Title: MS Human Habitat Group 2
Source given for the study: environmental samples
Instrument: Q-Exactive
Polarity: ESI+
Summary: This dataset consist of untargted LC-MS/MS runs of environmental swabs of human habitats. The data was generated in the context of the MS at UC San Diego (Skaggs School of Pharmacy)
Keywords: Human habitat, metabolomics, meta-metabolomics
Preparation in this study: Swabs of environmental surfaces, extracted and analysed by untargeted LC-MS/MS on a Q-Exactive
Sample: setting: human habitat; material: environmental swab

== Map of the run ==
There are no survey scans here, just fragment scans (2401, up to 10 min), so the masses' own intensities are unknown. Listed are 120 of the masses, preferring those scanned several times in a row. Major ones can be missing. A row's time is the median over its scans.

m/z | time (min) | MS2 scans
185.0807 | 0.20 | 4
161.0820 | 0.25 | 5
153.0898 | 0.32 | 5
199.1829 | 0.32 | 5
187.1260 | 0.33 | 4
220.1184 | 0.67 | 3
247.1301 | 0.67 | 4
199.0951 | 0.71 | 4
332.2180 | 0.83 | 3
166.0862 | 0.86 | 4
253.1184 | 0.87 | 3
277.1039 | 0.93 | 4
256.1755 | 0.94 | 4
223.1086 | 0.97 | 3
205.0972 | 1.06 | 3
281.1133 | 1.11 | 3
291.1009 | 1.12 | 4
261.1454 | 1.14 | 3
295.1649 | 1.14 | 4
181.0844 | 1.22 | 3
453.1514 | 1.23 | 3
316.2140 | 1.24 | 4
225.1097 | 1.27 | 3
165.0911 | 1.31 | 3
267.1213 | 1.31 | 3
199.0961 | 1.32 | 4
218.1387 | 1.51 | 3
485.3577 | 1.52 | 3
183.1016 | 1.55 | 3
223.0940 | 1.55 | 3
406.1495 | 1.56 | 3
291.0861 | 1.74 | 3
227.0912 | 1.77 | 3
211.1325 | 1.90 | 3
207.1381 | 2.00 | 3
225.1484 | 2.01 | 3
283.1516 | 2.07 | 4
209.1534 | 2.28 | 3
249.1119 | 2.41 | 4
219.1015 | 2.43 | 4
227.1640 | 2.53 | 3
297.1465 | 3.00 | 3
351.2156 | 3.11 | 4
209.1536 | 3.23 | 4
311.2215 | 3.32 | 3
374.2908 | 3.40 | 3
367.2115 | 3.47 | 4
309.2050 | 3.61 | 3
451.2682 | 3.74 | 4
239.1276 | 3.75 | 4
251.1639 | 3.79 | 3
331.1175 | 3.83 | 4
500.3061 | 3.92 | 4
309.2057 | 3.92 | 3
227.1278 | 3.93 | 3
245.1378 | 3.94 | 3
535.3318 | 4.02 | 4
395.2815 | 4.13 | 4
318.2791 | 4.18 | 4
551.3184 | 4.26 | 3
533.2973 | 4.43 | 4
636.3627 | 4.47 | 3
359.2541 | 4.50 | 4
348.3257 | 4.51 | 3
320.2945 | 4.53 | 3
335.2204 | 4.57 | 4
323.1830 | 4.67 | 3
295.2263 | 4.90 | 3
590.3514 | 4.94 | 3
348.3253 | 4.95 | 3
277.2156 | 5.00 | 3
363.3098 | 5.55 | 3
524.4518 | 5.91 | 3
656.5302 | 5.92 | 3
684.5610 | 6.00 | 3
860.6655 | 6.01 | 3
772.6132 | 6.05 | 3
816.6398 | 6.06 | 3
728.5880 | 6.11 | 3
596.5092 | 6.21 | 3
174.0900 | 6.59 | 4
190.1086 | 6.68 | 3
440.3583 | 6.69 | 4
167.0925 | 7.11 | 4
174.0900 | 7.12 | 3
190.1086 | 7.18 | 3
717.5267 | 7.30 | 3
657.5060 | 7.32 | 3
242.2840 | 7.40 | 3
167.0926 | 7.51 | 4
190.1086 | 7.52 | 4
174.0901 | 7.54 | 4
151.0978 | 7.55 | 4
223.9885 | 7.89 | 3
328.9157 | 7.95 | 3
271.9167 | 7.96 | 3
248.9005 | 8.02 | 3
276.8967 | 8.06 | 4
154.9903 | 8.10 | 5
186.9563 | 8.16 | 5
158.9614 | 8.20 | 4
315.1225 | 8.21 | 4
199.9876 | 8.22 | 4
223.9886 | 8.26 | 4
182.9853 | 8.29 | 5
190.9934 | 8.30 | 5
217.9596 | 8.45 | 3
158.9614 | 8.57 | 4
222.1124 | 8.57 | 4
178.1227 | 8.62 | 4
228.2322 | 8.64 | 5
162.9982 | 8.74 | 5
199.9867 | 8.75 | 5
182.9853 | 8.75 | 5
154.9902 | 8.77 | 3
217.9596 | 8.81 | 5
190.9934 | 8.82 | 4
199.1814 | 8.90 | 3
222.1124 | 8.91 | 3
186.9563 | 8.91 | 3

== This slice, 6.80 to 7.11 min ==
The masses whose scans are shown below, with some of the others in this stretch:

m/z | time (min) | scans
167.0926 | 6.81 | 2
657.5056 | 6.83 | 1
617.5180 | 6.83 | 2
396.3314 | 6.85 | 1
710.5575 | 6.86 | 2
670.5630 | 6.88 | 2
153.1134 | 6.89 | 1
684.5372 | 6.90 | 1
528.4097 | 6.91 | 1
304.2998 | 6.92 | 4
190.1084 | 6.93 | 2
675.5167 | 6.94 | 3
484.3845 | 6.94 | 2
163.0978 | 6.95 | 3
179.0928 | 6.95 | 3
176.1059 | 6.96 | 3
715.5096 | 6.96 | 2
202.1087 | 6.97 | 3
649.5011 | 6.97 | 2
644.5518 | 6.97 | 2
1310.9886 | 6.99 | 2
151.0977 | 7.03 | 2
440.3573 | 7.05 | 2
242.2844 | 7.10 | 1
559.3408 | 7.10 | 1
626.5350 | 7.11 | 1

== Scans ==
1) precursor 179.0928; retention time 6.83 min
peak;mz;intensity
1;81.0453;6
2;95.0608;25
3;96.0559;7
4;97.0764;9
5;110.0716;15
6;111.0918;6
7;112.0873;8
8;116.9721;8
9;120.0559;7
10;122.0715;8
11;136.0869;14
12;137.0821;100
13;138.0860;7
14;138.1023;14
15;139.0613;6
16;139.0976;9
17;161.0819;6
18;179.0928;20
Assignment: Ion formula C8H11N4O+; adduct and structure open.
Peak formulas, by exact mass: 81.0453 = C4H5N2+ (loss of C4H6N2O) | 95.0608 = C5H7N2+ (loss of C3H4N2O) | 96.0559 = C4H6N3+ (loss of C4H5NO) | 97.0764 = C5H9N2+ (loss of C3H2N2O) | 110.0716 = C5H8N3+ (loss of C3H3NO) | 111.0918 = C6H11N2+ (loss of C2N2O) | 112.0873 = C5H10N3+ (loss of C3HNO) | 120.0559 = C6H6N3+ (loss of C2H5NO) | 122.0715 = C6H8N3+ (loss of C2H3NO) | 136.0869 = C7H10N3+ (loss of HNCO) | 137.0821 = C6H9N4+ (loss of C2H2O) | 139.0613 = C5H7N4O+ (loss of C3H4) | 161.0819 = C8H9N4+ (loss of H2O) | 179.0928 = C8H11N4O+ (precursor)

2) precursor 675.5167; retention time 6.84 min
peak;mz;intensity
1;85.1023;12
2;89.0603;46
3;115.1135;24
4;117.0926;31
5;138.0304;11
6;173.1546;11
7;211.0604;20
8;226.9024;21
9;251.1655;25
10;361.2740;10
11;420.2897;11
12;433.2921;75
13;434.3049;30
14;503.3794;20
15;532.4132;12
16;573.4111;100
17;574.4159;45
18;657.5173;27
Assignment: Tentative composition C39H72NaO7+. This ion alone may not settle the call.
Peak formulas, by exact mass: 85.1023 = C6H13+ | 138.0304 = C7H6O3+• | 173.1546 = C10H21O2+ | 211.0604 = C10H11O5+ | 251.1655 = C15H23O3+ | 361.2740 = C23H37O3+ | 433.2921 = C24H42NaO5+ | 573.4111 = C33H58NaO6+

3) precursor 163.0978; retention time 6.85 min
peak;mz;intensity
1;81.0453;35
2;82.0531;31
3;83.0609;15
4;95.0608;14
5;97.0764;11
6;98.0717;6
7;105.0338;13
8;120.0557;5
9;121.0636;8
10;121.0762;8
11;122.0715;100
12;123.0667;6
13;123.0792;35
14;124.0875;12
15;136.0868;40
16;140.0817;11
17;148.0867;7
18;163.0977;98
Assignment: Ion formula C8H11N4+; adduct and structure open.
Peak formulas, by exact mass: 81.0453 = C4H5N2+ (loss of C4H6N2) | 83.0609 = C4H7N2+ (loss of C4H4N2) | 95.0608 = C5H7N2+ (loss of C3H4N2) | 97.0764 = C5H9N2+ (loss of C3H2N2) | 98.0717 = C4H8N3+ (loss of C4H3N) | 120.0557 = C6H6N3+ (loss of C2H5N) | 121.0762 = C7H9N2+ (loss of CH2N2) | 122.0715 = C6H8N3+ (loss of C2H3N) | 123.0667 = C5H7N4+ (loss of C3H4) | 123.0792 = C6H9N3+• | 124.0875 = C6H10N3+ (loss of C2HN) | 136.0868 = C7H10N3+ (loss of HCN) | 163.0977 = C8H11N4+ (precursor)

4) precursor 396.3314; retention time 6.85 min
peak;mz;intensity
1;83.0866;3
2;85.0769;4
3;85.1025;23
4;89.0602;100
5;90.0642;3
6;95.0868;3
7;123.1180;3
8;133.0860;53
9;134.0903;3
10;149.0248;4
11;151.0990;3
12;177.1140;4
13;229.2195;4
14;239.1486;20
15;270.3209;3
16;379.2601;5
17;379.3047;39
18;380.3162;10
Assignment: Likely formula C20H42O6 ([M+NH4]+, ion C20H46NO6+). Likely class: Organooxygen compounds. A better scan would help confirm this.
Peak formulas, by exact mass: 89.0602 = C4H9O2+ | 133.0860 = C6H13O3+ | 239.1486 = C10H23O6+ | 379.3047 = C20H43O6+ (loss of NH3)
Chance of each structure for C20H42O6 [M+NH4]+: 40% 2-[2-[2-[2-(2-decoxyethoxy)ethoxy]ethoxy]ethoxy]ethanol, CCCCCCCCCCOCCOCCOCCOCCOCCO | 7% CCCCCCC(C)CCOCCOCCOCCOCCOCCO | 6% CCC(C)CCCCCCOCCOCCOCCOCCOCCO | 4% CC(C)CCCC(C)CCOCCOCCOCCOCCOCCO | 3% CC(C)CCCCCCCOCCOCCOCCOCCOCCO | 40% not listed

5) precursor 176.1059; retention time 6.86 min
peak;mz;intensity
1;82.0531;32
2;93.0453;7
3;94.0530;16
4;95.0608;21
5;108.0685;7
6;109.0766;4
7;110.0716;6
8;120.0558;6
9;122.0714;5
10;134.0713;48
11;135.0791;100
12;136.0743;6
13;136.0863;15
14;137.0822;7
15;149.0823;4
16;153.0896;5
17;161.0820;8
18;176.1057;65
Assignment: Tentative composition C11H14NO+. A better scan would help confirm this.

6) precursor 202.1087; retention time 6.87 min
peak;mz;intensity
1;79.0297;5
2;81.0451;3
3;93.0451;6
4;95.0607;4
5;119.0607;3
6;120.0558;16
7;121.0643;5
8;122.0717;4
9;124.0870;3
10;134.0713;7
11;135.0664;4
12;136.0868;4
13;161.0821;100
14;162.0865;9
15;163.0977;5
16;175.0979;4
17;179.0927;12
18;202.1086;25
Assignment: Ion formula C10H12N5+; adduct and structure open.
Peak formulas, by exact mass: 79.0297 = C4H3N2+ | 93.0451 = C5H5N2+ | 120.0558 = C6H6N3+ (loss of C4H6N2) | 134.0713 = C7H8N3+ (loss of C3H4N2) | 136.0868 = C7H10N3+ (loss of C3H2N2) | 161.0821 = C8H9N4+ (loss of C2H3N) | 163.0977 = C8H11N4+ (loss of C2HN) | 202.1086 = C10H12N5+ (precursor)

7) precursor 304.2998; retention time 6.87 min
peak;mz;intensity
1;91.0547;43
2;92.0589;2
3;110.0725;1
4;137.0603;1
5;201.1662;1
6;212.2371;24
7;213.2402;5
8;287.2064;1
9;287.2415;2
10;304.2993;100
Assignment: [M]+ of C21H38N: Benzododecinium, CCCCCCCCCCCC[N+](C)(C)Cc1ccccc1, or an isomer much like it. Likely class: Benzene and substituted derivatives.
Peak formulas, by exact mass: 91.0547 = C7H7+ | 212.2371 = C14H30N+ (loss of C7H8) | 304.2993 = C21H38N+ (precursor)

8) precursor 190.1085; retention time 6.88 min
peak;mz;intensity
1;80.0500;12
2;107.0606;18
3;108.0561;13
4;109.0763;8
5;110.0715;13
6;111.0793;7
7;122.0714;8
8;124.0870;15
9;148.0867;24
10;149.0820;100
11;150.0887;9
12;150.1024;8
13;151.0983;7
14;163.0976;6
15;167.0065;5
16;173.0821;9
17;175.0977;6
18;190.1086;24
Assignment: Ion formula C9H12N5+; adduct and structure open.
Peak formulas, by exact mass: 80.0500 = C5H6N+ | 107.0606 = C6H7N2+ (loss of C3H5N3) | 108.0561 = C5H6N3+ (loss of C4H6N2) | 109.0763 = C6H9N2+ (loss of C3H3N3) | 110.0715 = C5H8N3+ (loss of C4H4N2) | 122.0714 = C6H8N3+ (loss of C3H4N2) | 124.0870 = C6H10N3+ (loss of C3H2N2) | 148.0867 = C8H10N3+ (loss of CH2N2) | 149.0820 = C7H9N4+ (loss of C2H3N) | 150.1024 = C8H12N3+ (loss of CN2) | 151.0983 = C7H11N4+ (loss of C2HN) | 163.0976 = C8H11N4+ (loss of HCN) | 173.0821 = C9H9N4+ (loss of NH3) | 190.1086 = C9H12N5+ (precursor)

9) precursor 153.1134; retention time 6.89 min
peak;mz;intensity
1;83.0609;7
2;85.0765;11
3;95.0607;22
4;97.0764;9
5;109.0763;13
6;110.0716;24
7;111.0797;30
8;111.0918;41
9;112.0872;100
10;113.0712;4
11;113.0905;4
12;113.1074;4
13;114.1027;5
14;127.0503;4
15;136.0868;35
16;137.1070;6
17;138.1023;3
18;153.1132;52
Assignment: Ion formula C7H13N4+; adduct and structure open.
Peak formulas, by exact mass: 83.0609 = C4H7N2+ (loss of C3H6N2) | 85.0765 = C4H9N2+ (loss of C3H4N2) | 95.0607 = C5H7N2+ (loss of C2H6N2) | 97.0764 = C5H9N2+ (loss of C2H4N2) | 109.0763 = C6H9N2+ (loss of CH4N2) | 110.0716 = C5H8N3+ (loss of C2H5N) | 111.0918 = C6H11N2+ (loss of CH2N2) | 112.0872 = C5H10N3+ (loss of C2H3N) | 113.1074 = C6H13N2+ (loss of CN2) | 114.1027 = C5H12N3+ (loss of C2HN) | 136.0868 = C7H10N3+ (loss of NH3) | 153.1132 = C7H13N4+ (precursor)

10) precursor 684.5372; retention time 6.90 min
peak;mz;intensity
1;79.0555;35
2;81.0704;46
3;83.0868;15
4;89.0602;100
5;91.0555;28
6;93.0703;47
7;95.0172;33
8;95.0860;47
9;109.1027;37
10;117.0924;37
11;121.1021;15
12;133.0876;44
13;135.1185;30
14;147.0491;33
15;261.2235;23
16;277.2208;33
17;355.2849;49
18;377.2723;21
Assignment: Low-mass fragments fit 95.0860 C7H11+, 93.0703 C7H9+, 89.0602 C4H9O2+, 81.0704 C6H9+.

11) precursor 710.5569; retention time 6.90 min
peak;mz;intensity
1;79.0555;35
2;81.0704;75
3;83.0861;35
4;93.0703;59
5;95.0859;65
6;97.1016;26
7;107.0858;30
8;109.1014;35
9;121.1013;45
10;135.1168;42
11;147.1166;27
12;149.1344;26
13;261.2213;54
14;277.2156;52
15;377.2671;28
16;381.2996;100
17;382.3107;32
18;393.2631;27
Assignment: Tentative composition C41H76NO8+.
Peak formulas, by exact mass: 81.0704 = C6H9+ | 83.0861 = C6H11+ | 93.0703 = C7H9+ | 95.0859 = C7H11+ | 97.1016 = C7H13+ | 107.0858 = C8H11+ | 109.1014 = C8H13+ | 121.1013 = C9H13+ | 135.1168 = C10H15+ | 147.1166 = C11H15+ | 261.2213 = C18H29O+ | 277.2156 = C18H29O2+ | 381.2996 = C23H41O4+ | 382.3107 = C26H40NO+ | 393.2631 = C23H37O5+

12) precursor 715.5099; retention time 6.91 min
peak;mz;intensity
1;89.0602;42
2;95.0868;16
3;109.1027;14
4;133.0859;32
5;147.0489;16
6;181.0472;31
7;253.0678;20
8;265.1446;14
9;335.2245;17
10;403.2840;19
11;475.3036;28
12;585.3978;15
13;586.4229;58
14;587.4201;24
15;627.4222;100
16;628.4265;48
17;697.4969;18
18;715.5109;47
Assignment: Low-mass fragments fit 89.0602 C4H9O2+.

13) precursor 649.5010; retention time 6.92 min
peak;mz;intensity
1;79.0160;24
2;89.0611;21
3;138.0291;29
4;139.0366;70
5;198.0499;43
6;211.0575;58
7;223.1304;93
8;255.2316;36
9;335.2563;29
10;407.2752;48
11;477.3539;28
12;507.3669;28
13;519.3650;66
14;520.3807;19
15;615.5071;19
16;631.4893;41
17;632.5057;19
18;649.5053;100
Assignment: Tentative composition C37H70NaO7+.
Peak formulas, by exact mass: 79.0160 = C3H4NaO+ | 139.0366 = C5H8NaO3+ | 211.0575 = C8H12NaO5+ | 223.1304 = C11H20NaO3+ | 255.2316 = C16H31O2+ | 335.2563 = C19H36NaO3+ | 407.2752 = C22H40NaO5+ | 477.3539 = C27H50NaO5+ | 507.3669 = C28H52NaO6+ | 519.3650 = C29H52NaO6+ | 631.4893 = C37H68NaO6+ (loss of H2O) | 649.5053 = C37H70NaO7+ (precursor)

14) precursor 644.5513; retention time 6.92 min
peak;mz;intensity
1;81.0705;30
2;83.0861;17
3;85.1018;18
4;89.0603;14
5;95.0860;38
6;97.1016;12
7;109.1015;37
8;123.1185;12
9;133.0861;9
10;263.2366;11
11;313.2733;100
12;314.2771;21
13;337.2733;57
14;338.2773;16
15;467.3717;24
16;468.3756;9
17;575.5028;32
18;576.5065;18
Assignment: Low-mass fragments fit 133.0861 C6H13O3+, 109.1015 C8H13+, 97.1016 C7H13+, 95.0860 C7H11+, 89.0603 C4H9O2+, 85.1018 C6H13+, 83.0861 C6H11+, 81.0705 C6H9+.

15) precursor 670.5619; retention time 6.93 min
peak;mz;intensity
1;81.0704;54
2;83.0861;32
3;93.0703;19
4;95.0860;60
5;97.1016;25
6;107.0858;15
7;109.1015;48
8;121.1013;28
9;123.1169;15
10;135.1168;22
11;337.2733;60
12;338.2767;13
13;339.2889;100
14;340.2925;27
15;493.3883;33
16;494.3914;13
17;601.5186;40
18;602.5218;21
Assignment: Tentative composition C39H76NO7+.
Peak formulas, by exact mass: 81.0704 = C6H9+ | 83.0861 = C6H11+ | 93.0703 = C7H9+ | 95.0860 = C7H11+ | 97.1016 = C7H13+ | 107.0858 = C8H11+ | 109.1015 = C8H13+ | 121.1013 = C9H13+ | 123.1169 = C9H15+ | 135.1168 = C10H15+ | 337.2733 = C21H37O3+ | 339.2889 = C21H39O3+

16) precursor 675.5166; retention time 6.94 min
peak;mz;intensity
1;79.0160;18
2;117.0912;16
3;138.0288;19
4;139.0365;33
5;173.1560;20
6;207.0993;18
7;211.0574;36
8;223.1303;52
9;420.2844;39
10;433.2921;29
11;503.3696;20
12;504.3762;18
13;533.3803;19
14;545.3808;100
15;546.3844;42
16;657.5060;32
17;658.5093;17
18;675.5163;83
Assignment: Tentative composition C39H72NaO7+.
Peak formulas, by exact mass: 79.0160 = C3H4NaO+ | 117.0912 = C6H13O2+ | 139.0365 = C5H8NaO3+ | 207.0993 = C10H16NaO3+ | 211.0574 = C8H12NaO5+ | 223.1303 = C11H20NaO3+ | 433.2921 = C24H42NaO5+ | 503.3696 = C29H52NaO5+ | 533.3803 = C30H54NaO6+ | 545.3808 = C31H54NaO6+ | 657.5060 = C39H70NaO6+ (loss of H2O) | 675.5163 = C39H72NaO7+ (precursor)

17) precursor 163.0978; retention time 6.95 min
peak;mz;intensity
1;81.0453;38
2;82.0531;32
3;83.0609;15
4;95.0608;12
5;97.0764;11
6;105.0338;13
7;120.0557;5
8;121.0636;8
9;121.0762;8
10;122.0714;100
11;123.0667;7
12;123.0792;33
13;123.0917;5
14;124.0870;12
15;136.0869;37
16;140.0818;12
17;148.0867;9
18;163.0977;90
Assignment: Ion formula C8H11N4+; adduct and structure open.
Peak formulas, by exact mass: 81.0453 = C4H5N2+ (loss of C4H6N2) | 83.0609 = C4H7N2+ (loss of C4H4N2) | 95.0608 = C5H7N2+ (loss of C3H4N2) | 97.0764 = C5H9N2+ (loss of C3H2N2) | 120.0557 = C6H6N3+ (loss of C2H5N) | 121.0762 = C7H9N2+ (loss of CH2N2) | 122.0714 = C6H8N3+ (loss of C2H3N) | 123.0667 = C5H7N4+ (loss of C3H4) | 123.0792 = C6H9N3+• | 123.0917 = C7H11N2+ (loss of CN2) | 124.0870 = C6H10N3+ (loss of C2HN) | 136.0869 = C7H10N3+ (loss of HCN) | 163.0977 = C8H11N4+ (precursor)

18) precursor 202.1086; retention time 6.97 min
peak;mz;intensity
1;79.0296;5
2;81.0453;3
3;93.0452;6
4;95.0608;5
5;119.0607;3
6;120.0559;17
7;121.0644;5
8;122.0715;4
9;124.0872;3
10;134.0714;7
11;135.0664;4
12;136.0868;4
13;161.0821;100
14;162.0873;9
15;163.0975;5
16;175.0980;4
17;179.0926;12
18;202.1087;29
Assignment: Ion formula C10H12N5+; adduct and structure open.
Peak formulas, by exact mass: 79.0296 = C4H3N2+ | 93.0452 = C5H5N2+ | 95.0608 = C5H7N2+ | 120.0559 = C6H6N3+ (loss of C4H6N2) | 122.0715 = C6H8N3+ (loss of C4H4N2) | 134.0714 = C7H8N3+ (loss of C3H4N2) | 136.0868 = C7H10N3+ (loss of C3H2N2) | 161.0821 = C8H9N4+ (loss of C2H3N) | 163.0975 = C8H11N4+ (loss of C2HN) | 175.0980 = C9H11N4+ (loss of HCN) | 202.1087 = C10H12N5+ (precursor)

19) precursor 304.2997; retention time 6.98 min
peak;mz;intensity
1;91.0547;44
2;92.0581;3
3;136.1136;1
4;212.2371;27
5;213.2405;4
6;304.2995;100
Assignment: [M]+ of C21H38N: Benzododecinium, CCCCCCCCCCCC[N+](C)(C)Cc1ccccc1, or an isomer much like it. Likely class: Benzene and substituted derivatives.
Peak formulas, by exact mass: 91.0547 = C7H7+ | 212.2371 = C14H30N+ (loss of C7H8) | 304.2995 = C21H38N+ (precursor)

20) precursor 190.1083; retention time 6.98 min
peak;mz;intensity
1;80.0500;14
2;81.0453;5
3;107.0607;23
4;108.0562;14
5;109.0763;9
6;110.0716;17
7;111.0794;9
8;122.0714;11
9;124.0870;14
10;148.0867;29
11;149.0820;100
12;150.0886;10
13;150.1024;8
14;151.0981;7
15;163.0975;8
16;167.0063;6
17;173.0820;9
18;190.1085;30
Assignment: Ion formula C9H12N5+; adduct and structure open.
Peak formulas, by exact mass: 80.0500 = C5H6N+ | 81.0453 = C4H5N2+ | 107.0607 = C6H7N2+ (loss of C3H5N3) | 108.0562 = C5H6N3+ (loss of C4H6N2) | 109.0763 = C6H9N2+ (loss of C3H3N3) | 110.0716 = C5H8N3+ (loss of C4H4N2) | 122.0714 = C6H8N3+ (loss of C3H4N2) | 124.0870 = C6H10N3+ (loss of C3H2N2) | 148.0867 = C8H10N3+ (loss of CH2N2) | 149.0820 = C7H9N4+ (loss of C2H3N) | 150.1024 = C8H12N3+ (loss of CN2) | 151.0981 = C7H11N4+ (loss of C2HN) | 163.0975 = C8H11N4+ (loss of HCN) | 173.0820 = C9H9N4+ (loss of NH3) | 190.1085 = C9H12N5+ (precursor)

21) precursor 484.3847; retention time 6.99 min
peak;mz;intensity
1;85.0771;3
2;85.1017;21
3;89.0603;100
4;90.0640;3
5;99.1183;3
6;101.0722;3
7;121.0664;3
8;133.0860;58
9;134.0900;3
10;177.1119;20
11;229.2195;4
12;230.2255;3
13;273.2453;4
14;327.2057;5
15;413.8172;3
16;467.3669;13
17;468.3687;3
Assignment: Likely formula C24H50O8 ([M+NH4]+, ion C24H54NO8+). Likely class: Organooxygen compounds.
Peak formulas, by exact mass: 85.1017 = C6H13+ | 89.0603 = C4H9O2+ | 133.0860 = C6H13O3+ | 177.1119 = C8H17O4+
Chance of each structure for C24H50O8 [M+NH4]+: 49% CCCCCCCCCCOCCOCCOCCOCCOCCOCCOCCO | 4% CC(C)CCCCCCCOCCOCCOCCOCCOCCOCCOCCO | 47% not listed

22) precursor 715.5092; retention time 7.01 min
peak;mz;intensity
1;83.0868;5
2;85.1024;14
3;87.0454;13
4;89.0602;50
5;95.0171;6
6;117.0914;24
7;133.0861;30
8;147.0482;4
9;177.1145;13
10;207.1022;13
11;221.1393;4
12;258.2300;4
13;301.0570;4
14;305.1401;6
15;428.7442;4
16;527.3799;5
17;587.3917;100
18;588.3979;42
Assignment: Low-mass fragments fit 133.0861 C6H13O3+, 117.0914 C6H13O2+, 89.0602 C4H9O2+. Ranked ion formulas (unconfirmed): C38H71N2O10+ 0.13.

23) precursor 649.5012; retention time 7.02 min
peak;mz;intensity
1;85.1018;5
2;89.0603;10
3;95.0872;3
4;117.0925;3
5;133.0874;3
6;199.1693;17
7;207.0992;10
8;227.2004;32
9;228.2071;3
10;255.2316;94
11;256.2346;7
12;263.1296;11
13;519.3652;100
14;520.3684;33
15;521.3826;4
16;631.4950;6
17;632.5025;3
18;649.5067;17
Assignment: Tentative composition C37H70NaO7+. A better scan would help confirm this.
Peak formulas, by exact mass: 85.1018 = C6H13+ | 199.1693 = C12H23O2+ | 207.0992 = C10H16NaO3+ | 227.2004 = C14H27O2+ | 255.2316 = C16H31O2+ | 519.3652 = C29H52NaO6+ | 521.3826 = C29H54NaO6+ | 649.5067 = C37H70NaO7+ (precursor)

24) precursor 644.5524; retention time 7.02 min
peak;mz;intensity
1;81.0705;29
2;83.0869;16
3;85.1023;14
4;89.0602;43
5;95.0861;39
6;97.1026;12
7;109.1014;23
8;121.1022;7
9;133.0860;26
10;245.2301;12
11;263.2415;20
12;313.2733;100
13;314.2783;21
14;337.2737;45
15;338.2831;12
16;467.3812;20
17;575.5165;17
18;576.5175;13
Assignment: Low-mass fragments fit 133.0860 C6H13O3+, 109.1014 C8H13+, 95.0861 C7H11+, 89.0602 C4H9O2+, 81.0705 C6H9+.

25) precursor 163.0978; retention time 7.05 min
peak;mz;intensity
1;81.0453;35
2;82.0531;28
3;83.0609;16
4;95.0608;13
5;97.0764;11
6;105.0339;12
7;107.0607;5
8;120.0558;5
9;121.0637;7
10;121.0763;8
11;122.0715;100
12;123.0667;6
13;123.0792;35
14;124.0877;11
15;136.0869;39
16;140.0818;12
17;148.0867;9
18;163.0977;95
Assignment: Ion formula C8H11N4+; adduct and structure open.
Peak formulas, by exact mass: 81.0453 = C4H5N2+ (loss of C4H6N2) | 83.0609 = C4H7N2+ (loss of C4H4N2) | 95.0608 = C5H7N2+ (loss of C3H4N2) | 97.0764 = C5H9N2+ (loss of C3H2N2) | 107.0607 = C6H7N2+ (loss of C2H4N2) | 120.0558 = C6H6N3+ (loss of C2H5N) | 121.0763 = C7H9N2+ (loss of CH2N2) | 122.0715 = C6H8N3+ (loss of C2H3N) | 123.0667 = C5H7N4+ (loss of C3H4) | 123.0792 = C6H9N3+• | 124.0877 = C6H10N3+ (loss of C2HN) | 136.0869 = C7H10N3+ (loss of HCN) | 163.0977 = C8H11N4+ (precursor)

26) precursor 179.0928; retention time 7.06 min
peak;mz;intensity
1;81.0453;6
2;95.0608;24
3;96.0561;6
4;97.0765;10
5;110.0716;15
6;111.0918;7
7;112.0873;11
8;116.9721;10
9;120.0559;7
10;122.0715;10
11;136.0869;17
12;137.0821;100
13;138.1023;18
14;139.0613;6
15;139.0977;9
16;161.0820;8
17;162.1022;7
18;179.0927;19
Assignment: Ion formula C8H11N4O+; adduct and structure open.
Peak formulas, by exact mass: 81.0453 = C4H5N2+ (loss of C4H6N2O) | 95.0608 = C5H7N2+ (loss of C3H4N2O) | 96.0561 = C4H6N3+ (loss of C4H5NO) | 97.0765 = C5H9N2+ (loss of C3H2N2O) | 110.0716 = C5H8N3+ (loss of C3H3NO) | 111.0918 = C6H11N2+ (loss of C2N2O) | 112.0873 = C5H10N3+ (loss of C3HNO) | 120.0559 = C6H6N3+ (loss of C2H5NO) | 122.0715 = C6H8N3+ (loss of C2H3NO) | 136.0869 = C7H10N3+ (loss of HNCO) | 137.0821 = C6H9N4+ (loss of C2H2O) | 139.0613 = C5H7N4O+ (loss of C3H4) | 161.0820 = C8H9N4+ (loss of H2O) | 179.0927 = C8H11N4O+ (precursor)

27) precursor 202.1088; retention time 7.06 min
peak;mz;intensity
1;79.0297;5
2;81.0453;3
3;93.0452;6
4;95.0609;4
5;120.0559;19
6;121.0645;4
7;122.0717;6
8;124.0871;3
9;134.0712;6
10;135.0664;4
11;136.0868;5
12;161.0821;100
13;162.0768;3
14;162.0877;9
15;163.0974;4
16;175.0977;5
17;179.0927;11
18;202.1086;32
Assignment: Ion formula C10H12N5+; adduct and structure open.
Peak formulas, by exact mass: 79.0297 = C4H3N2+ | 93.0452 = C5H5N2+ | 95.0609 = C5H7N2+ | 120.0559 = C6H6N3+ (loss of C4H6N2) | 122.0717 = C6H8N3+ (loss of C4H4N2) | 134.0712 = C7H8N3+ (loss of C3H4N2) | 135.0664 = C6H7N4+ (loss of C4H5N) | 136.0868 = C7H10N3+ (loss of C3H2N2) | 161.0821 = C8H9N4+ (loss of C2H3N) | 163.0974 = C8H11N4+ (loss of C2HN) | 175.0977 = C9H11N4+ (loss of HCN) | 202.1086 = C10H12N5+ (precursor)

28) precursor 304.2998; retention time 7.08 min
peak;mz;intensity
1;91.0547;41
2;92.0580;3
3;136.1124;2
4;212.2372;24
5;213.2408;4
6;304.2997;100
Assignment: [M]+ of C21H38N: Benzododecinium, CCCCCCCCCCCC[N+](C)(C)Cc1ccccc1, or an isomer much like it. Likely class: Benzene and substituted derivatives.
Peak formulas, by exact mass: 91.0547 = C7H7+ | 212.2372 = C14H30N+ (loss of C7H8) | 304.2997 = C21H38N+ (precursor)

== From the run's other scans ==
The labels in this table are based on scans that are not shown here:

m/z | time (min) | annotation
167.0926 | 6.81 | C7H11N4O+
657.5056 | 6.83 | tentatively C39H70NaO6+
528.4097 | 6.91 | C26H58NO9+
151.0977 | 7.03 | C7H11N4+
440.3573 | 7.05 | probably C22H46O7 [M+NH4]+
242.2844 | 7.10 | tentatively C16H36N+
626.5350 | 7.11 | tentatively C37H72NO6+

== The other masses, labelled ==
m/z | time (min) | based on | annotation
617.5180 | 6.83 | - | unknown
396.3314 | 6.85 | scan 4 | probably C20H42O6 [M+NH4]+
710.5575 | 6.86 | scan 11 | tentatively C41H76NO8+
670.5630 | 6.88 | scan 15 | tentatively C39H76NO7+
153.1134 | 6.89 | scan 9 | C7H13N4+
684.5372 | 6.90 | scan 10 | unknown
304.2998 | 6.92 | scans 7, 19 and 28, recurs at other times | Benzododecinium or an isomer, C21H38N [M]+, usually a lab contaminant (perhaps background, or a peak's tail)
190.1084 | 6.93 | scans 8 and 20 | C9H12N5+
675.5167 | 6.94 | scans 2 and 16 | tentatively C39H72NaO7+
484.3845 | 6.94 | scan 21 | probably C24H50O8 [M+NH4]+
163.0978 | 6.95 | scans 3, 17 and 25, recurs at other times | C8H11N4+ (perhaps background, or a peak's tail)
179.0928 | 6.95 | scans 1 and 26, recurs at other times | C8H11N4O+ (perhaps background, or a peak's tail)
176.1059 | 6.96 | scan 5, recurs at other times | tentatively C11H14NO+ (perhaps background, or a peak's tail)
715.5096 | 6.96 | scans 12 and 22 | unknown
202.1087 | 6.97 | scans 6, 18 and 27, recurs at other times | C10H12N5+ (perhaps background, or a peak's tail)
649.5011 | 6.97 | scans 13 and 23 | tentatively C37H70NaO7+
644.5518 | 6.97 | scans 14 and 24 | unknown
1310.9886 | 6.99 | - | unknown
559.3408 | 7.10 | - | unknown